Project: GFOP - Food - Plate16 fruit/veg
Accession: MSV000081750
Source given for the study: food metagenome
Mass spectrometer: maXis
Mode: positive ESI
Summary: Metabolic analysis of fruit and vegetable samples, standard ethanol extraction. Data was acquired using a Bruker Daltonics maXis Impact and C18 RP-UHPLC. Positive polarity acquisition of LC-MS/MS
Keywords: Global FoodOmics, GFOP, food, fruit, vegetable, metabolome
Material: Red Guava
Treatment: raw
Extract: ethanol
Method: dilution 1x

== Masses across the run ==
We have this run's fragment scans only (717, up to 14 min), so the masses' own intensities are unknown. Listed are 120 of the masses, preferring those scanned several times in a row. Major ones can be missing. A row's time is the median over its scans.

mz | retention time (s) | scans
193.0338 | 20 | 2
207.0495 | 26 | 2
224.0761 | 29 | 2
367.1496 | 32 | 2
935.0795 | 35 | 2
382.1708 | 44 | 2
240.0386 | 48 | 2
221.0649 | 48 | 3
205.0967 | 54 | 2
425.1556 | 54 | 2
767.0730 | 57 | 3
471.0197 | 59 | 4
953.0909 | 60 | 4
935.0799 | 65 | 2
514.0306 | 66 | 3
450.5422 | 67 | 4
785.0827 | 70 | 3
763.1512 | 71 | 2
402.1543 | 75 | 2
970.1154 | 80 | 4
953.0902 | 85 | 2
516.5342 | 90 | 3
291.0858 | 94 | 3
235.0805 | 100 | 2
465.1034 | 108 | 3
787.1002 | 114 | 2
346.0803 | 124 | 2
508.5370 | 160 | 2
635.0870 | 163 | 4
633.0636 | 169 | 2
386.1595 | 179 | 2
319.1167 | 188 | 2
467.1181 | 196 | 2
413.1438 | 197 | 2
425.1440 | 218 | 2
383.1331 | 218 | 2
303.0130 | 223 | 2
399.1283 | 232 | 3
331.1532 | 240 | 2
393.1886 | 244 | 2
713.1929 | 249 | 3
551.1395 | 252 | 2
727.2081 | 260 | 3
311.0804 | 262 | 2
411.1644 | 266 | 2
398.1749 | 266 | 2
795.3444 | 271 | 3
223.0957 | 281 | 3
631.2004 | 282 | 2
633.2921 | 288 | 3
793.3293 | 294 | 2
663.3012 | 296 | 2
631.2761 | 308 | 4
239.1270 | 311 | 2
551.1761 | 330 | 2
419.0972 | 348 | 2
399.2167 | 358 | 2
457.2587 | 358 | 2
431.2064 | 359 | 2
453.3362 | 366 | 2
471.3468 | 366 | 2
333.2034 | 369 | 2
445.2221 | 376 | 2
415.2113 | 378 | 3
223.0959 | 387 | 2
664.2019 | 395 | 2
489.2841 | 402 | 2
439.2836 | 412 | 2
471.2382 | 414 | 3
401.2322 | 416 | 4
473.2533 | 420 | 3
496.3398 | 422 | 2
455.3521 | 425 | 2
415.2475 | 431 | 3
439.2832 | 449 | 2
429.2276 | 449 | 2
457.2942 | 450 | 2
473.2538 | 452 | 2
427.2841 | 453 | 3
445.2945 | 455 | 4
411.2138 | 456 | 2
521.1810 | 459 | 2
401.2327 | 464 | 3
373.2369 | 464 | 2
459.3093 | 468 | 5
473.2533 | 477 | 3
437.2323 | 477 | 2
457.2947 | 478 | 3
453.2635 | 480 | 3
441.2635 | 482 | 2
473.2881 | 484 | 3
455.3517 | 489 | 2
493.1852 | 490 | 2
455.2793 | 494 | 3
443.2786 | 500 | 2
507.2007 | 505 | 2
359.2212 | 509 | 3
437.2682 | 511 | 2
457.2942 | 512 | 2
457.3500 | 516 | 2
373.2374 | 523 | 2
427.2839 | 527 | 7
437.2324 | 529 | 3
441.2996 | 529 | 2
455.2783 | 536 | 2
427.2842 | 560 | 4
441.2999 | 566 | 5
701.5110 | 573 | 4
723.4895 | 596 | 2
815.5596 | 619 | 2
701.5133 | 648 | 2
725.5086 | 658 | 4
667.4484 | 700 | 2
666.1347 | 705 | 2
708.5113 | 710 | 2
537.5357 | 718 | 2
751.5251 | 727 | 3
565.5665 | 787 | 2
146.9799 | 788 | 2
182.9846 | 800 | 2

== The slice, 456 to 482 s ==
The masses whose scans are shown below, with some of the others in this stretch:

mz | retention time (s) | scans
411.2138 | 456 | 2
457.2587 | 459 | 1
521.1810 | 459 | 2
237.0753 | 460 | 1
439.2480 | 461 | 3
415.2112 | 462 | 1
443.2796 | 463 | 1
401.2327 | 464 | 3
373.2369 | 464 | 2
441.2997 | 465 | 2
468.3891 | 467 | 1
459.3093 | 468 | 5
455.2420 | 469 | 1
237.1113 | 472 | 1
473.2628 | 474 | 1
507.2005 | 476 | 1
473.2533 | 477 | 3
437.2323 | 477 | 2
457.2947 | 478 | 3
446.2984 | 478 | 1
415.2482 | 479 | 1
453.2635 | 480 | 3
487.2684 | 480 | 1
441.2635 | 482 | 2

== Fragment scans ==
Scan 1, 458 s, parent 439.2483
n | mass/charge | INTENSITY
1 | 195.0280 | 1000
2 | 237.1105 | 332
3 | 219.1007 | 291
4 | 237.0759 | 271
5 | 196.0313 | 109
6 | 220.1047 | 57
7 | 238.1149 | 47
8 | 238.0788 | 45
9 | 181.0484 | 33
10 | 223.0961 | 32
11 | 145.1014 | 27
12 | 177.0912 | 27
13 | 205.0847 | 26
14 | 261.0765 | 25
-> Ion formula probably C27H35O5+. (p = 0.85).
Peaks: 195.0280: C9H7O5+; 219.1007: C13H15O3+; 237.0759: C12H13O5+

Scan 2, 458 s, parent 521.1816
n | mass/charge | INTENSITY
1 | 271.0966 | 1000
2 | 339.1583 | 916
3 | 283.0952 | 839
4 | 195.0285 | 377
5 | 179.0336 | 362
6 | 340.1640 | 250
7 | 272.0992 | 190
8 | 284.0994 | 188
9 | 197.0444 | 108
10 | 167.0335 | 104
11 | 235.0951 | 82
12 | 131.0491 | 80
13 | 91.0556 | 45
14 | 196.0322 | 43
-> Ion formula probably C29H29O9+. (p = 0.76).
Peaks: 131.0491: C9H7O+; 167.0335: C8H7O4+; 179.0336: C9H7O4+; 195.0285: C9H7O5+; 197.0444: C9H9O5+; 235.0951: C13H15O4+; 271.0966: C16H15O4+; 283.0952: C17H15O4+; 339.1583: C21H23O4+

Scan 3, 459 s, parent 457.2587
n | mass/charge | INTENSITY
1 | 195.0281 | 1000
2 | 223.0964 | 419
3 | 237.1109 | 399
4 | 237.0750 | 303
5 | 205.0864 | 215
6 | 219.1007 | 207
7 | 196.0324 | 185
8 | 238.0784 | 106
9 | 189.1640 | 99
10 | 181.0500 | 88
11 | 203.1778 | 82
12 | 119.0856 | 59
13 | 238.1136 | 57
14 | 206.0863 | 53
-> Ion formula probably C27H37O6+. (p = 0.59).
Peaks: 119.0856: C9H11+; 181.0500: C9H9O4+; 189.1640: C14H21+; 195.0281: C9H7O5+; 205.0864: C12H13O3+; 219.1007: C13H15O3+; 223.0964: C12H15O4+; 237.0750: C12H13O5+; 237.1109: C13H17O4+

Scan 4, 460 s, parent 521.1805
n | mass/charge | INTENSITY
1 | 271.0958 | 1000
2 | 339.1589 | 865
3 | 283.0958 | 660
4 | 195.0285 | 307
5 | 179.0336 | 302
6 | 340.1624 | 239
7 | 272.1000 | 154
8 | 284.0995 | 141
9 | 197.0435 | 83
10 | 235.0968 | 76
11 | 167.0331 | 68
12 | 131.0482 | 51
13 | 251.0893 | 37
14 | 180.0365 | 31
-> Ion formula probably C29H29O9+. (p = 0.76).
Peaks: 131.0482: C9H7O+; 167.0331: C8H7O4+; 179.0336: C9H7O4+; 195.0285: C9H7O5+; 197.0435: C9H9O5+; 235.0968: C13H15O4+; 271.0958: C16H15O4+; 283.0958: C17H15O4+; 339.1589: C21H23O4+

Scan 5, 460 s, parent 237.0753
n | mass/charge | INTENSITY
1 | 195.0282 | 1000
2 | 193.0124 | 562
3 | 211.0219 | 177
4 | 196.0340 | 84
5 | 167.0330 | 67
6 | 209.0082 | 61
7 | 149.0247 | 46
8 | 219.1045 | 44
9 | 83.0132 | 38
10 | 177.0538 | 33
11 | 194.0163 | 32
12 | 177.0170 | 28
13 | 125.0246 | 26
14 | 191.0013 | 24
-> Ion formula probably C12H13O5+. (p = 0.73).
Peaks: 167.0330: C8H7O4+; 193.0124: C9H5O5+; 195.0282: C9H7O5+
Chance of each structure for C12H12O5 [M+H]+: Cc1c(O)c(C=O)c2c(c1O)C(=O)CC(C)O2 (in silico) 7%; CC=CC(=O)c1c(O)c(C)c(O)c(C=O)c1O (in silico) 6%; none of these 87%

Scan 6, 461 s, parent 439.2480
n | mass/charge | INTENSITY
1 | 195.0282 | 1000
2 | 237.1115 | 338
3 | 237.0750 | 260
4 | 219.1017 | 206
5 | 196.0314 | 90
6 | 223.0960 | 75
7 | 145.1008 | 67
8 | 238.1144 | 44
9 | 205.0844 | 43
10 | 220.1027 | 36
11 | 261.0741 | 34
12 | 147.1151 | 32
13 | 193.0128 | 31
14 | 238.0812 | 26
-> Ion formula probably C27H35O5+. (p = 0.85).
Peaks: 145.1008: C11H13+; 195.0282: C9H7O5+; 219.1017: C13H15O3+; 223.0960: C12H15O4+; 237.0750: C12H13O5+; 237.1115: C13H17O4+

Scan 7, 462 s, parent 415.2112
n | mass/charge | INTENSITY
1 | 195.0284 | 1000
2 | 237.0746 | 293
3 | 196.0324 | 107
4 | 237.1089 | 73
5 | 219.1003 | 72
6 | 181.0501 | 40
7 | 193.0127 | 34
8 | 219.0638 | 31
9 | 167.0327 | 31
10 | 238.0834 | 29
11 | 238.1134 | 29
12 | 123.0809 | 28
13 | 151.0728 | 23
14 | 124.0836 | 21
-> C24H31O6+; most likely C24H30O6 as [M+H]+. No structure assigned. (p = 0.86).
Peaks: 195.0284: C9H7O5+; 219.1003: C13H15O3+; 237.0746: C12H13O5+
Chance of each structure for C24H30O6 [M+H]+: CC(=O)Oc1c(OCC=C(C)CCC=C(C)C)c2c(OC(C)C)cccc2oc1=O 15%; CC(=O)Oc1c(OCC=C(C)CCC=C(C)C)c2ccc(OC(C)C)cc2oc1=O 8%; CC(=O)Oc1c(OC(C)C)c(=O)oc2cc(OCC=C(C)CCC=C(C)C)ccc12 7%; CC(=O)Oc1cccc2oc(=O)c(OCC=C(C)CCC=C(C)C)c(OC(C)C)c12 5%; CC(=O)Oc1c(OCC=C(C)CCC=C(C)C)c(=O)oc2cccc(OC(C)C)c12 3%; none of these 62%

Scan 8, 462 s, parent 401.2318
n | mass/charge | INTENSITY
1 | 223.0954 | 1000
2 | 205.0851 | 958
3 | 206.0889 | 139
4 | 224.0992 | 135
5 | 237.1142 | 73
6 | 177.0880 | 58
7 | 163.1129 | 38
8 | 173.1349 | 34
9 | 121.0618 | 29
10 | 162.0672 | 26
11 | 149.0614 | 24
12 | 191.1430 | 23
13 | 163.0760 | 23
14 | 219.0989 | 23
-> Ion formula probably C24H33O5+. (p = 0.66).
Peaks: 205.0851: C12H13O3+; 223.0954: C12H15O4+

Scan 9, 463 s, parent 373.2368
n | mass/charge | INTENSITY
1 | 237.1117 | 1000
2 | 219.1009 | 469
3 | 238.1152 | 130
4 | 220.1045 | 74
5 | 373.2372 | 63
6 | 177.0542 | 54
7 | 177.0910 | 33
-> C23H33O4+; most likely C23H32O4 as [M+H]+. No structure assigned. (p = 0.76).
Peaks: 177.0542: C10H9O3+; 219.1009: C13H15O3+; 237.1117: C13H17O4+; 373.2372: C23H33O4+ precursor

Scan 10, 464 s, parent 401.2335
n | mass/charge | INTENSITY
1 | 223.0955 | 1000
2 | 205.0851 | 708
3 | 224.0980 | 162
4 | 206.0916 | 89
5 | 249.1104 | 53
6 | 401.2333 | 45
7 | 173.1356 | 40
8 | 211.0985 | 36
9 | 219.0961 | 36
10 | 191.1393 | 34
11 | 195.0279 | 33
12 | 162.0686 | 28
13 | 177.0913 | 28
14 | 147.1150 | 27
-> Ion formula probably C24H33O5+. (p = 0.66).
Peaks: 205.0851: C12H13O3+; 223.0955: C12H15O4+; 401.2333: C24H33O5+ precursor

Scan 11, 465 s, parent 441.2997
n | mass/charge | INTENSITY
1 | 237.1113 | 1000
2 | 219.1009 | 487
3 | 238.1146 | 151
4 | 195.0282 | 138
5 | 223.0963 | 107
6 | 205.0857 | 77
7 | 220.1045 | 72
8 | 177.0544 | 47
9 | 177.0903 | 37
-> Ion formula probably C28H41O4+. This ion alone may not settle the call. (p = 0.79).
Peaks: 177.0544: C10H9O3+; 205.0857: C12H13O3+; 219.1009: C13H15O3+; 223.0963: C12H15O4+; 237.1113: C13H17O4+

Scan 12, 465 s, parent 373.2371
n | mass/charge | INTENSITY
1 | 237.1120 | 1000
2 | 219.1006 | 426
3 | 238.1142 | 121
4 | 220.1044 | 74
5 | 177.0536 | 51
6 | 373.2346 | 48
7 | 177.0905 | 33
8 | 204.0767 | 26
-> C23H33O4+; most likely C23H32O4 as [M+H]+. No structure assigned. (p = 0.76).
Peaks: 177.0536: C10H9O3+; 219.1006: C13H15O3+; 237.1120: C13H17O4+; 373.2346: C23H33O4+ precursor

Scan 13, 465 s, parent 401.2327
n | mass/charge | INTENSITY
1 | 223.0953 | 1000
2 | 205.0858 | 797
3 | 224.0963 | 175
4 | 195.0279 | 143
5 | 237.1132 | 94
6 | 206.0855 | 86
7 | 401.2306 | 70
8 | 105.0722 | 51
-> Ion formula probably C24H33O5+. (p = 0.66).
Peaks: 195.0279: C9H7O5+; 205.0858: C12H13O3+; 223.0953: C12H15O4+; 401.2306: C24H33O5+ precursor

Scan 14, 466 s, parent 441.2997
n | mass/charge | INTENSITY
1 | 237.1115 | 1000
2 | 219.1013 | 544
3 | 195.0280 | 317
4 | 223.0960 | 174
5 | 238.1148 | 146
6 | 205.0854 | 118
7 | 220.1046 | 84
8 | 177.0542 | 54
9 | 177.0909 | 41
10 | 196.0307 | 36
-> Ion formula probably C28H41O4+. This ion alone may not settle the call. (p = 0.80).
Peaks: 177.0542: C10H9O3+; 177.0909: C11H13O2+; 205.0854: C12H13O3+; 219.1013: C13H15O3+; 223.0960: C12H15O4+; 237.1115: C13H17O4+

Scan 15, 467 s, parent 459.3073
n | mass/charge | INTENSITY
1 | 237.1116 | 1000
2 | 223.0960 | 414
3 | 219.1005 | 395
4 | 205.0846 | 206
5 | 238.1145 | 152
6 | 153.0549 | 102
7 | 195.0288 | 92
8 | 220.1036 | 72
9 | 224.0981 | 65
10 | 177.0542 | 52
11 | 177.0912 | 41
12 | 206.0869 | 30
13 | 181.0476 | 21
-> Ion formula probably C28H43O5+. (p = 0.82).
Peaks: 153.0549: C8H9O3+; 177.0542: C10H9O3+; 177.0912: C11H13O2+; 195.0288: C9H7O5+; 205.0846: C12H13O3+; 219.1005: C13H15O3+; 223.0960: C12H15O4+; 237.1116: C13H17O4+

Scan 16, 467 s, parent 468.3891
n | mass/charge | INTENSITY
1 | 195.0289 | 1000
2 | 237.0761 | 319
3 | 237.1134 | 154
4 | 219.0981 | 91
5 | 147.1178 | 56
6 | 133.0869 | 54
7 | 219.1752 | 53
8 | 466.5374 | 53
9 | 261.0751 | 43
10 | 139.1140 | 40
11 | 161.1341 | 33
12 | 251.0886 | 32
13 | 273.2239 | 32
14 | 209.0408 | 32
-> Ion formula probably C24H54NO7+. A better scan would help confirm this.

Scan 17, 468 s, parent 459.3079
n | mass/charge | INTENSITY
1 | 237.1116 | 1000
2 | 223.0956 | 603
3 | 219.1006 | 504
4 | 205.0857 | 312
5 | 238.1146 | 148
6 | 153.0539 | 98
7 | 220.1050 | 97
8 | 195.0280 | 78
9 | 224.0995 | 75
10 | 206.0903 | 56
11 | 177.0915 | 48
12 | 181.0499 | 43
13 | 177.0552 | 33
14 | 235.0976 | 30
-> Ion formula probably C28H43O5+. (p = 0.82).
Peaks: 153.0539: C8H9O3+; 177.0915: C11H13O2+; 181.0499: C9H9O4+; 195.0280: C9H7O5+; 205.0857: C12H13O3+; 219.1006: C13H15O3+; 223.0956: C12H15O4+; 237.1116: C13H17O4+

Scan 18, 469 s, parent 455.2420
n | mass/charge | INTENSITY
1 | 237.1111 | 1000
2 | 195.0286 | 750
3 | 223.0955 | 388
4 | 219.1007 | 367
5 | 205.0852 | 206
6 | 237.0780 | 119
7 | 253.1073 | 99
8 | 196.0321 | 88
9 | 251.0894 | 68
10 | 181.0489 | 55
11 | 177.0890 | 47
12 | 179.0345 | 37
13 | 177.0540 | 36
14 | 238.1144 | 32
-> Ion formula probably C27H35O6+. (p = 0.86).
Peaks: 181.0489: C9H9O4+; 195.0286: C9H7O5+; 205.0852: C12H13O3+; 219.1007: C13H15O3+; 223.0955: C12H15O4+; 237.1111: C13H17O4+; 253.1073: C13H17O5+

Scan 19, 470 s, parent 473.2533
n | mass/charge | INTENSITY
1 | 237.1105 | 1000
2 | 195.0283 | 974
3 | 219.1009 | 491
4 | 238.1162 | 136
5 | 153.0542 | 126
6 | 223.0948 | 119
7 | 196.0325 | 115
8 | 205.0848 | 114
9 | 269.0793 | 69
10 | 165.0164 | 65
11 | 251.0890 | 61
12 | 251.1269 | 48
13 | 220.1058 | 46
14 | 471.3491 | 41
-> C27H37O7+; most likely C27H36O7 as [M+H]+. No structure assigned. A better scan would help confirm this. (p = 0.74).
Peaks: 153.0542: C8H9O3+; 195.0283: C9H7O5+; 205.0848: C12H13O3+; 219.1009: C13H15O3+; 251.1269: C14H19O4+; 269.0793: C16H13O4+
Chance of each structure for C27H36O7 [M+H]+: CC(=O)CCC1C(C2C(=O)CCC2C(CC(C)C)c2c(O)c(C=O)c(O)c(C=O)c2O)C1(C)C 15%; CC(=O)CCC1C(C2C(=O)CCC2(C)C(c2c(O)c(C=O)c(O)c(C=O)c2O)C(C)C)C1(C)C 8%; none of these 77%

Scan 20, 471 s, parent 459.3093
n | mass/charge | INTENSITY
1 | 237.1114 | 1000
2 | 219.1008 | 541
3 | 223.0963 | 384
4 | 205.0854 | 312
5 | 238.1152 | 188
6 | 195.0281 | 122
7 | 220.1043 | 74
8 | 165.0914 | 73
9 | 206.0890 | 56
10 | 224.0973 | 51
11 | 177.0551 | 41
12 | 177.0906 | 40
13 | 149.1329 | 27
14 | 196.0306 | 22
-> Ion formula probably C28H43O5+. (p = 0.82).
Peaks: 165.0914: C10H13O2+; 177.0551: C10H9O3+; 195.0281: C9H7O5+; 205.0854: C12H13O3+; 219.1008: C13H15O3+; 223.0963: C12H15O4+; 237.1114: C13H17O4+

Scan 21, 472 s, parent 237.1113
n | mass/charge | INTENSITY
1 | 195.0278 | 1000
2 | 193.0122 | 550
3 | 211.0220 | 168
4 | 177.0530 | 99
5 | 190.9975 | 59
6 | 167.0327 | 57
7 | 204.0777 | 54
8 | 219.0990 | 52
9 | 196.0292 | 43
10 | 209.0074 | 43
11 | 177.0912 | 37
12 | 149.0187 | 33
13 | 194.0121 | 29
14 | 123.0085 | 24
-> Ion formula probably C13H17O4+. Possibly formed in the source. Much of the strong signal is not assigned to this ion.

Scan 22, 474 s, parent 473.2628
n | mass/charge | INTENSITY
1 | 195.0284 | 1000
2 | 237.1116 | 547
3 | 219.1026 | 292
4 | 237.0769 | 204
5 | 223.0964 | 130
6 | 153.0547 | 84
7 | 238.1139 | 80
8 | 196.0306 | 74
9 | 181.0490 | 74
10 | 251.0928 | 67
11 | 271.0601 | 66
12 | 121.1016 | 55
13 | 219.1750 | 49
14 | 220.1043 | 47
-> Low-mass fragments fit 153.0547 C8H9O3+, 121.1016 C9H13+. Formula: undetermined. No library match.

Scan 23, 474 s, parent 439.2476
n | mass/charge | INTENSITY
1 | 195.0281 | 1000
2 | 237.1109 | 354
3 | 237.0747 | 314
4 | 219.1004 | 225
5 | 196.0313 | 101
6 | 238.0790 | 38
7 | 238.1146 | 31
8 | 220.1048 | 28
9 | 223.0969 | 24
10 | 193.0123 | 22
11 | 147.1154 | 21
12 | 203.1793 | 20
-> Ion formula probably C27H35O5+. (p = 0.85).
Peaks: 195.0281: C9H7O5+; 219.1004: C13H15O3+; 237.0747: C12H13O5+; 237.1109: C13H17O4+

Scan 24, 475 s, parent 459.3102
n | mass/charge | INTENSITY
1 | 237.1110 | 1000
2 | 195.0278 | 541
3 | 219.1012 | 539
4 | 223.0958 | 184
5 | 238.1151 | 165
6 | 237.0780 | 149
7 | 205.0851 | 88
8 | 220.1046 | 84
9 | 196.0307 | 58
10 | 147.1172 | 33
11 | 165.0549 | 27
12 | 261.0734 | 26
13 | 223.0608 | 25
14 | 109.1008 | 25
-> Ion formula probably C28H43O5+. (p = 0.82).
Peaks: 195.0278: C9H7O5+; 205.0851: C12H13O3+; 219.1012: C13H15O3+; 223.0958: C12H15O4+; 237.1110: C13H17O4+

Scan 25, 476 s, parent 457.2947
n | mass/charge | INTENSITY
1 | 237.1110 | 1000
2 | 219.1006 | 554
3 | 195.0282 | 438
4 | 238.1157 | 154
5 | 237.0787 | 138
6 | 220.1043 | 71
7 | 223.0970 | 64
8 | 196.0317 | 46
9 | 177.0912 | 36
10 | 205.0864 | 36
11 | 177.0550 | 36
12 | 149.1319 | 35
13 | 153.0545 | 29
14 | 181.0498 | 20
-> The ion is C28H41O5+. (p = 0.93). Likely class: Prenol lipids.
Peaks: 195.0282: C9H7O5+; 219.1006: C13H15O3+; 223.0970: C12H15O4+; 237.1110: C13H17O4+

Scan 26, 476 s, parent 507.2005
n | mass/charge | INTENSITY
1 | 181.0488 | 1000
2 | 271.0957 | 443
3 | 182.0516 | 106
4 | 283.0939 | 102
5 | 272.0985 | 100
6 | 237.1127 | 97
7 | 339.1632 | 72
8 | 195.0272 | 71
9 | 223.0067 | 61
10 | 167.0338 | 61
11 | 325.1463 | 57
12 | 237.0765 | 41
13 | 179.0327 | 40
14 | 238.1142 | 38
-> Ion formula probably C29H31O8+. (p = 0.54).
Peaks: 167.0338: C8H7O4+; 181.0488: C9H9O4+; 237.0765: C12H13O5+; 237.1127: C13H17O4+; 271.0957: C16H15O4+

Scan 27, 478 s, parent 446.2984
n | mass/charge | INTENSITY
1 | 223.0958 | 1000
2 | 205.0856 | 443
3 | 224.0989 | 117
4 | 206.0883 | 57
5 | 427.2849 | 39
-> Formula: undetermined. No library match.

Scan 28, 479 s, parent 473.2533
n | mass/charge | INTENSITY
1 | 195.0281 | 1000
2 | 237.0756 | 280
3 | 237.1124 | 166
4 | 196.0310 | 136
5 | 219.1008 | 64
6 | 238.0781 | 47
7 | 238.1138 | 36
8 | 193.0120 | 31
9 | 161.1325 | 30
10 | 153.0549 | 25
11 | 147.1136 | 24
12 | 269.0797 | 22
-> Ion formula probably C27H37O7+. (p = 0.80).
Peaks: 195.0281: C9H7O5+; 219.1008: C13H15O3+; 237.0756: C12H13O5+; 237.1124: C13H17O4+

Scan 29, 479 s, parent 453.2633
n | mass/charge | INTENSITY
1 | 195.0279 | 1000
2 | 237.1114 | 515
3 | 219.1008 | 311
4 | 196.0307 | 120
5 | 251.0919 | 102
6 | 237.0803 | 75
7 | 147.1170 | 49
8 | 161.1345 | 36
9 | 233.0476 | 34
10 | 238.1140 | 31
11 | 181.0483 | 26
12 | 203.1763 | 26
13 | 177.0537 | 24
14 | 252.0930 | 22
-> Ion formula probably C28H37O5+. (p = 0.88).
Peaks: 147.1170: C11H15+; 195.0279: C9H7O5+; 219.1008: C13H15O3+; 237.1114: C13H17O4+; 251.0919: C13H15O5+

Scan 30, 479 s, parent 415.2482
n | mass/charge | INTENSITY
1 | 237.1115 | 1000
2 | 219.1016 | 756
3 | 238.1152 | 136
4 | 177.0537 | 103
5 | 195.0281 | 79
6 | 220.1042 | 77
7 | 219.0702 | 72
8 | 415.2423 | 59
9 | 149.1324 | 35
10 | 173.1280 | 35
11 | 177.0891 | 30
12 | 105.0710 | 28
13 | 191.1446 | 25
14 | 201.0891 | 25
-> Ion formula probably C25H35O5+. (p = 0.51).
Peaks: 177.0537: C10H9O3+; 195.0281: C9H7O5+; 219.1016: C13H15O3+; 237.1115: C13H17O4+; 415.2423: C25H35O5+ precursor

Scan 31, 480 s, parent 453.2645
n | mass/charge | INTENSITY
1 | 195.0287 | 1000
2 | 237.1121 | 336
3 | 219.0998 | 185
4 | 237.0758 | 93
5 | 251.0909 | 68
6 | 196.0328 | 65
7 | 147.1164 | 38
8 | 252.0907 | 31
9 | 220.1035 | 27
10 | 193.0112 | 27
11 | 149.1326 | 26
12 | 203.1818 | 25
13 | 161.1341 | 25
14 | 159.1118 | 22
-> Ion formula probably C28H37O5+. (p = 0.88).
Peaks: 195.0287: C9H7O5+; 237.0758: C12H13O5+; 237.1121: C13H17O4+; 251.0909: C13H15O5+

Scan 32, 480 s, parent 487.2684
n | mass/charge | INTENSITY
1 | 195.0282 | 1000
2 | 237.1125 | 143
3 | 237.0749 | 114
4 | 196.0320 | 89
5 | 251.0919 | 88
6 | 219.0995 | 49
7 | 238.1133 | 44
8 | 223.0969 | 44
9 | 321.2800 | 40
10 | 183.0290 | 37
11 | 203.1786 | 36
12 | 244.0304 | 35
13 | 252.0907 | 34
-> Ion formula probably C28H39O7+. (p = 0.51).
Peaks: 195.0282: C9H7O5+; 223.0969: C12H15O4+; 237.0749: C12H13O5+; 237.1125: C13H17O4+; 251.0919: C13H15O5+
Chance of each structure for C28H38O7 [M+H]+: Macrocarpal N, CC(=O)CCC1C(C2C(=O)CCC2(C)C(CC(C)C)c2c(O)c(C=O)c(O)c(C=O)c2O)C1(C)C 22%; CC(=O)CCC1C(C2CC(C)(C(CC(C)C)c3c(O)c(C=O)c(O)c(C=O)c3O)CC2=O)C1(C)C 3%; none of these 75%

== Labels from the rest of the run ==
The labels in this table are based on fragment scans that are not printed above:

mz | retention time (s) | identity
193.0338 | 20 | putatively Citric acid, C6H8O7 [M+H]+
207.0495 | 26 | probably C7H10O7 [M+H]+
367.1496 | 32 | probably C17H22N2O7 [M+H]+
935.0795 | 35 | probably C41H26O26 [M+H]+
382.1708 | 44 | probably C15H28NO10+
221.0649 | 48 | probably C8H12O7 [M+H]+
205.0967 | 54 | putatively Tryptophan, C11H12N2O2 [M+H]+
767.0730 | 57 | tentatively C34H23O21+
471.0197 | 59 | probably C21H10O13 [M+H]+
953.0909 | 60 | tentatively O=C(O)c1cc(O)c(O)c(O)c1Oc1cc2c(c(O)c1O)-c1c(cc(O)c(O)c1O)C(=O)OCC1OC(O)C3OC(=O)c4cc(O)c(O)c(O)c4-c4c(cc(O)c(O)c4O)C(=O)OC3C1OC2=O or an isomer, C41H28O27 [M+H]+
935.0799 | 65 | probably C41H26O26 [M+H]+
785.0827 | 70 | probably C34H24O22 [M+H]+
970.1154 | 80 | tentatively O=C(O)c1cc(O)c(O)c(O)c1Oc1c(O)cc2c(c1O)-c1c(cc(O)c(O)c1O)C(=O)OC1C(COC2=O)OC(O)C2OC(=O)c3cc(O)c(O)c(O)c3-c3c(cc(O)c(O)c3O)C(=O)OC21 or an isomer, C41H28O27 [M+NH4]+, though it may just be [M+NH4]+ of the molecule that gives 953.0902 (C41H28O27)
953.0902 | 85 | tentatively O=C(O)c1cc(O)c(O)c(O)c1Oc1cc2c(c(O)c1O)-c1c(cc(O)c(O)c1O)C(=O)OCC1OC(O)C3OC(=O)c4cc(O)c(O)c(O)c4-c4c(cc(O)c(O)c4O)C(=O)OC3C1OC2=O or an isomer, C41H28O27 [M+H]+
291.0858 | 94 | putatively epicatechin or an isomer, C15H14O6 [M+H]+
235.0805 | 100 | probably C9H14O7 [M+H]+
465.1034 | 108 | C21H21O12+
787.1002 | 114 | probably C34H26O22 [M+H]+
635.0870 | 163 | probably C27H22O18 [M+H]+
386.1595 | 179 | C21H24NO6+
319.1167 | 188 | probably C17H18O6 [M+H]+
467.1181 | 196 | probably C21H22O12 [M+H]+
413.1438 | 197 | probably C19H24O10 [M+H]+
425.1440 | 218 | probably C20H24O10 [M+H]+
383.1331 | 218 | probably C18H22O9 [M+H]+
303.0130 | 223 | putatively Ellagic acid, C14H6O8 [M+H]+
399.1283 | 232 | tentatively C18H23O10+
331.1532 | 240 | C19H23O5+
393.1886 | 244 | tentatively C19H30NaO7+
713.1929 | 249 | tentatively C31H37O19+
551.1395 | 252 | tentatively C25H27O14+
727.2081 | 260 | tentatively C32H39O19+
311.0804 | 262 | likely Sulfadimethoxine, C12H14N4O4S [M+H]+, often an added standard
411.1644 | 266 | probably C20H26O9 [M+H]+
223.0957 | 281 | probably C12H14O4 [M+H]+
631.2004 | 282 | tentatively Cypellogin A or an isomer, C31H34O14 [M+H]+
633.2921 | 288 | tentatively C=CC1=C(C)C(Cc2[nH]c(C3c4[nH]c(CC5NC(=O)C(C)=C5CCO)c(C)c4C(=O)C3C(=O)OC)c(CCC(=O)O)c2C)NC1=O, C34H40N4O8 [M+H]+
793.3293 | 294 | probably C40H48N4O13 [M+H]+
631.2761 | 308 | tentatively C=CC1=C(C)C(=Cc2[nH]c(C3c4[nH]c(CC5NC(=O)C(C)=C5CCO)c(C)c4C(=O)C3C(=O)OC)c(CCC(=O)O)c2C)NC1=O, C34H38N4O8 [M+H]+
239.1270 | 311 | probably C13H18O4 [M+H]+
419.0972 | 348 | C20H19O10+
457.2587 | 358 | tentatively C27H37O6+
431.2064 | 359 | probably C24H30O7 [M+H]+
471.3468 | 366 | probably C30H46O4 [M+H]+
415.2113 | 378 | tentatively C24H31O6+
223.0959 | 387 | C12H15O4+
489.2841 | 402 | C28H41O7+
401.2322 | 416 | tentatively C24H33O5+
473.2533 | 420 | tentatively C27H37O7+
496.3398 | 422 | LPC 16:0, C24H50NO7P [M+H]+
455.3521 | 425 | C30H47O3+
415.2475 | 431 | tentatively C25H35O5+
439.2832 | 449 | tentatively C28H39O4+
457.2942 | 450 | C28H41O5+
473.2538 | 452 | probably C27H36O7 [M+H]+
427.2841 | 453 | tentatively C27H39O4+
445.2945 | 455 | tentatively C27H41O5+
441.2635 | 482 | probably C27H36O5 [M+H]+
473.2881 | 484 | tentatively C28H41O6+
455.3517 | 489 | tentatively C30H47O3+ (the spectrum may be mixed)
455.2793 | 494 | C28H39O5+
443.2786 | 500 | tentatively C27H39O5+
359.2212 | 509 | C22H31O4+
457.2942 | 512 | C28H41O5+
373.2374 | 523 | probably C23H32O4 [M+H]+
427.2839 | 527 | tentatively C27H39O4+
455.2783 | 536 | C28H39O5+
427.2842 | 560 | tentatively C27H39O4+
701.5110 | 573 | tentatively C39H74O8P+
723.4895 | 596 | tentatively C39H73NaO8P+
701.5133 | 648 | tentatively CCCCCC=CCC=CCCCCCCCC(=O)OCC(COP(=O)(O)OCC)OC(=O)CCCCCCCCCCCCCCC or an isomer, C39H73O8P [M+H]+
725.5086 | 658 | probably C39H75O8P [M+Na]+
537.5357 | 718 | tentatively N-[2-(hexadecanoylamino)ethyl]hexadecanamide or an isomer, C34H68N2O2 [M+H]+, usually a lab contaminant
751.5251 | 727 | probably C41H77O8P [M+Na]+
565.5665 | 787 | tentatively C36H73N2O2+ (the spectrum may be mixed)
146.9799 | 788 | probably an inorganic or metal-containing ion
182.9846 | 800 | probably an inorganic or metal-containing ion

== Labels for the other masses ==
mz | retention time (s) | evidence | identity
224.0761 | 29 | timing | probably [M+NH4]+ of the molecule that gives 207.0495 (C7H10O7)
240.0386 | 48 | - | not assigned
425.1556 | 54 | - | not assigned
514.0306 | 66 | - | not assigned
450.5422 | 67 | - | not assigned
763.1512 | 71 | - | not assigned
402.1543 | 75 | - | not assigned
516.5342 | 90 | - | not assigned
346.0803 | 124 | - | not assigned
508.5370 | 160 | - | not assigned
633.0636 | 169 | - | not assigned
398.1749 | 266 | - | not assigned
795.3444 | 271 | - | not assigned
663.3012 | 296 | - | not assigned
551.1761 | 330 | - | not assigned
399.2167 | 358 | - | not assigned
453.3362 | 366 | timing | probably [M+H-H2O]+ of the molecule that gives 471.3468 (C30H46O4)
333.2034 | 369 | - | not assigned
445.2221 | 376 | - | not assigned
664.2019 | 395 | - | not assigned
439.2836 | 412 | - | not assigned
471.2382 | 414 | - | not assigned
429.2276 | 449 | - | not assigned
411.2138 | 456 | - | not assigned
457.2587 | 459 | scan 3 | tentatively C27H37O6+
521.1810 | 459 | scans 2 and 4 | tentatively C29H29O9+
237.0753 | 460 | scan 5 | tentatively C12H13O5+
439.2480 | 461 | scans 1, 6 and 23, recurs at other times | tentatively C27H35O5+ (perhaps background, or a peak's tail)
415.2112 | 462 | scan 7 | probably C24H30O6 [M+H]+
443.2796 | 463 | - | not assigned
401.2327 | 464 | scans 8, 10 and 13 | tentatively C24H33O5+
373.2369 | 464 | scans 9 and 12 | probably C23H32O4 [M+H]+
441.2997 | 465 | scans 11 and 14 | tentatively C28H41O4+
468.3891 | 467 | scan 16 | tentatively C24H54NO7+
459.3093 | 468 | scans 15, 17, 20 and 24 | tentatively C28H43O5+
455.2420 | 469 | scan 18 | tentatively C27H35O6+
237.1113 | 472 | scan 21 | tentatively C13H17O4+ (the spectrum may be mixed)
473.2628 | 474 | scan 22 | not assigned
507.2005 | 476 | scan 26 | tentatively C29H31O8+
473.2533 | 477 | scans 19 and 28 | probably C27H36O7 [M+H]+
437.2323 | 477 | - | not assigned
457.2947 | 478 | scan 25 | C28H41O5+
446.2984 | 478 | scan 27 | not assigned
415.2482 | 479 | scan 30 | tentatively C25H35O5+
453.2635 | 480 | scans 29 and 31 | tentatively C28H37O5+
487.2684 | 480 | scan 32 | tentatively C28H39O7+
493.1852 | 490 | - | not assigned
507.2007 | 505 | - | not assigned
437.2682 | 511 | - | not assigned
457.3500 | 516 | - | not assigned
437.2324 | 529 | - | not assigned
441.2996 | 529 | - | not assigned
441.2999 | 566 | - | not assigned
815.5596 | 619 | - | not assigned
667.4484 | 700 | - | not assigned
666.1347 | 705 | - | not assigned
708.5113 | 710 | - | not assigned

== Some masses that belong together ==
- At 26 s, 2 masses probably come from one molecule, C7H10O7: 207.0495 [M+H]+ and 224.0761 [M+NH4]+.
- At 366 s, 2 masses probably come from one molecule, C30H46O4: 471.3468 [M+H]+ and 453.3362 [M+H-H2O]+.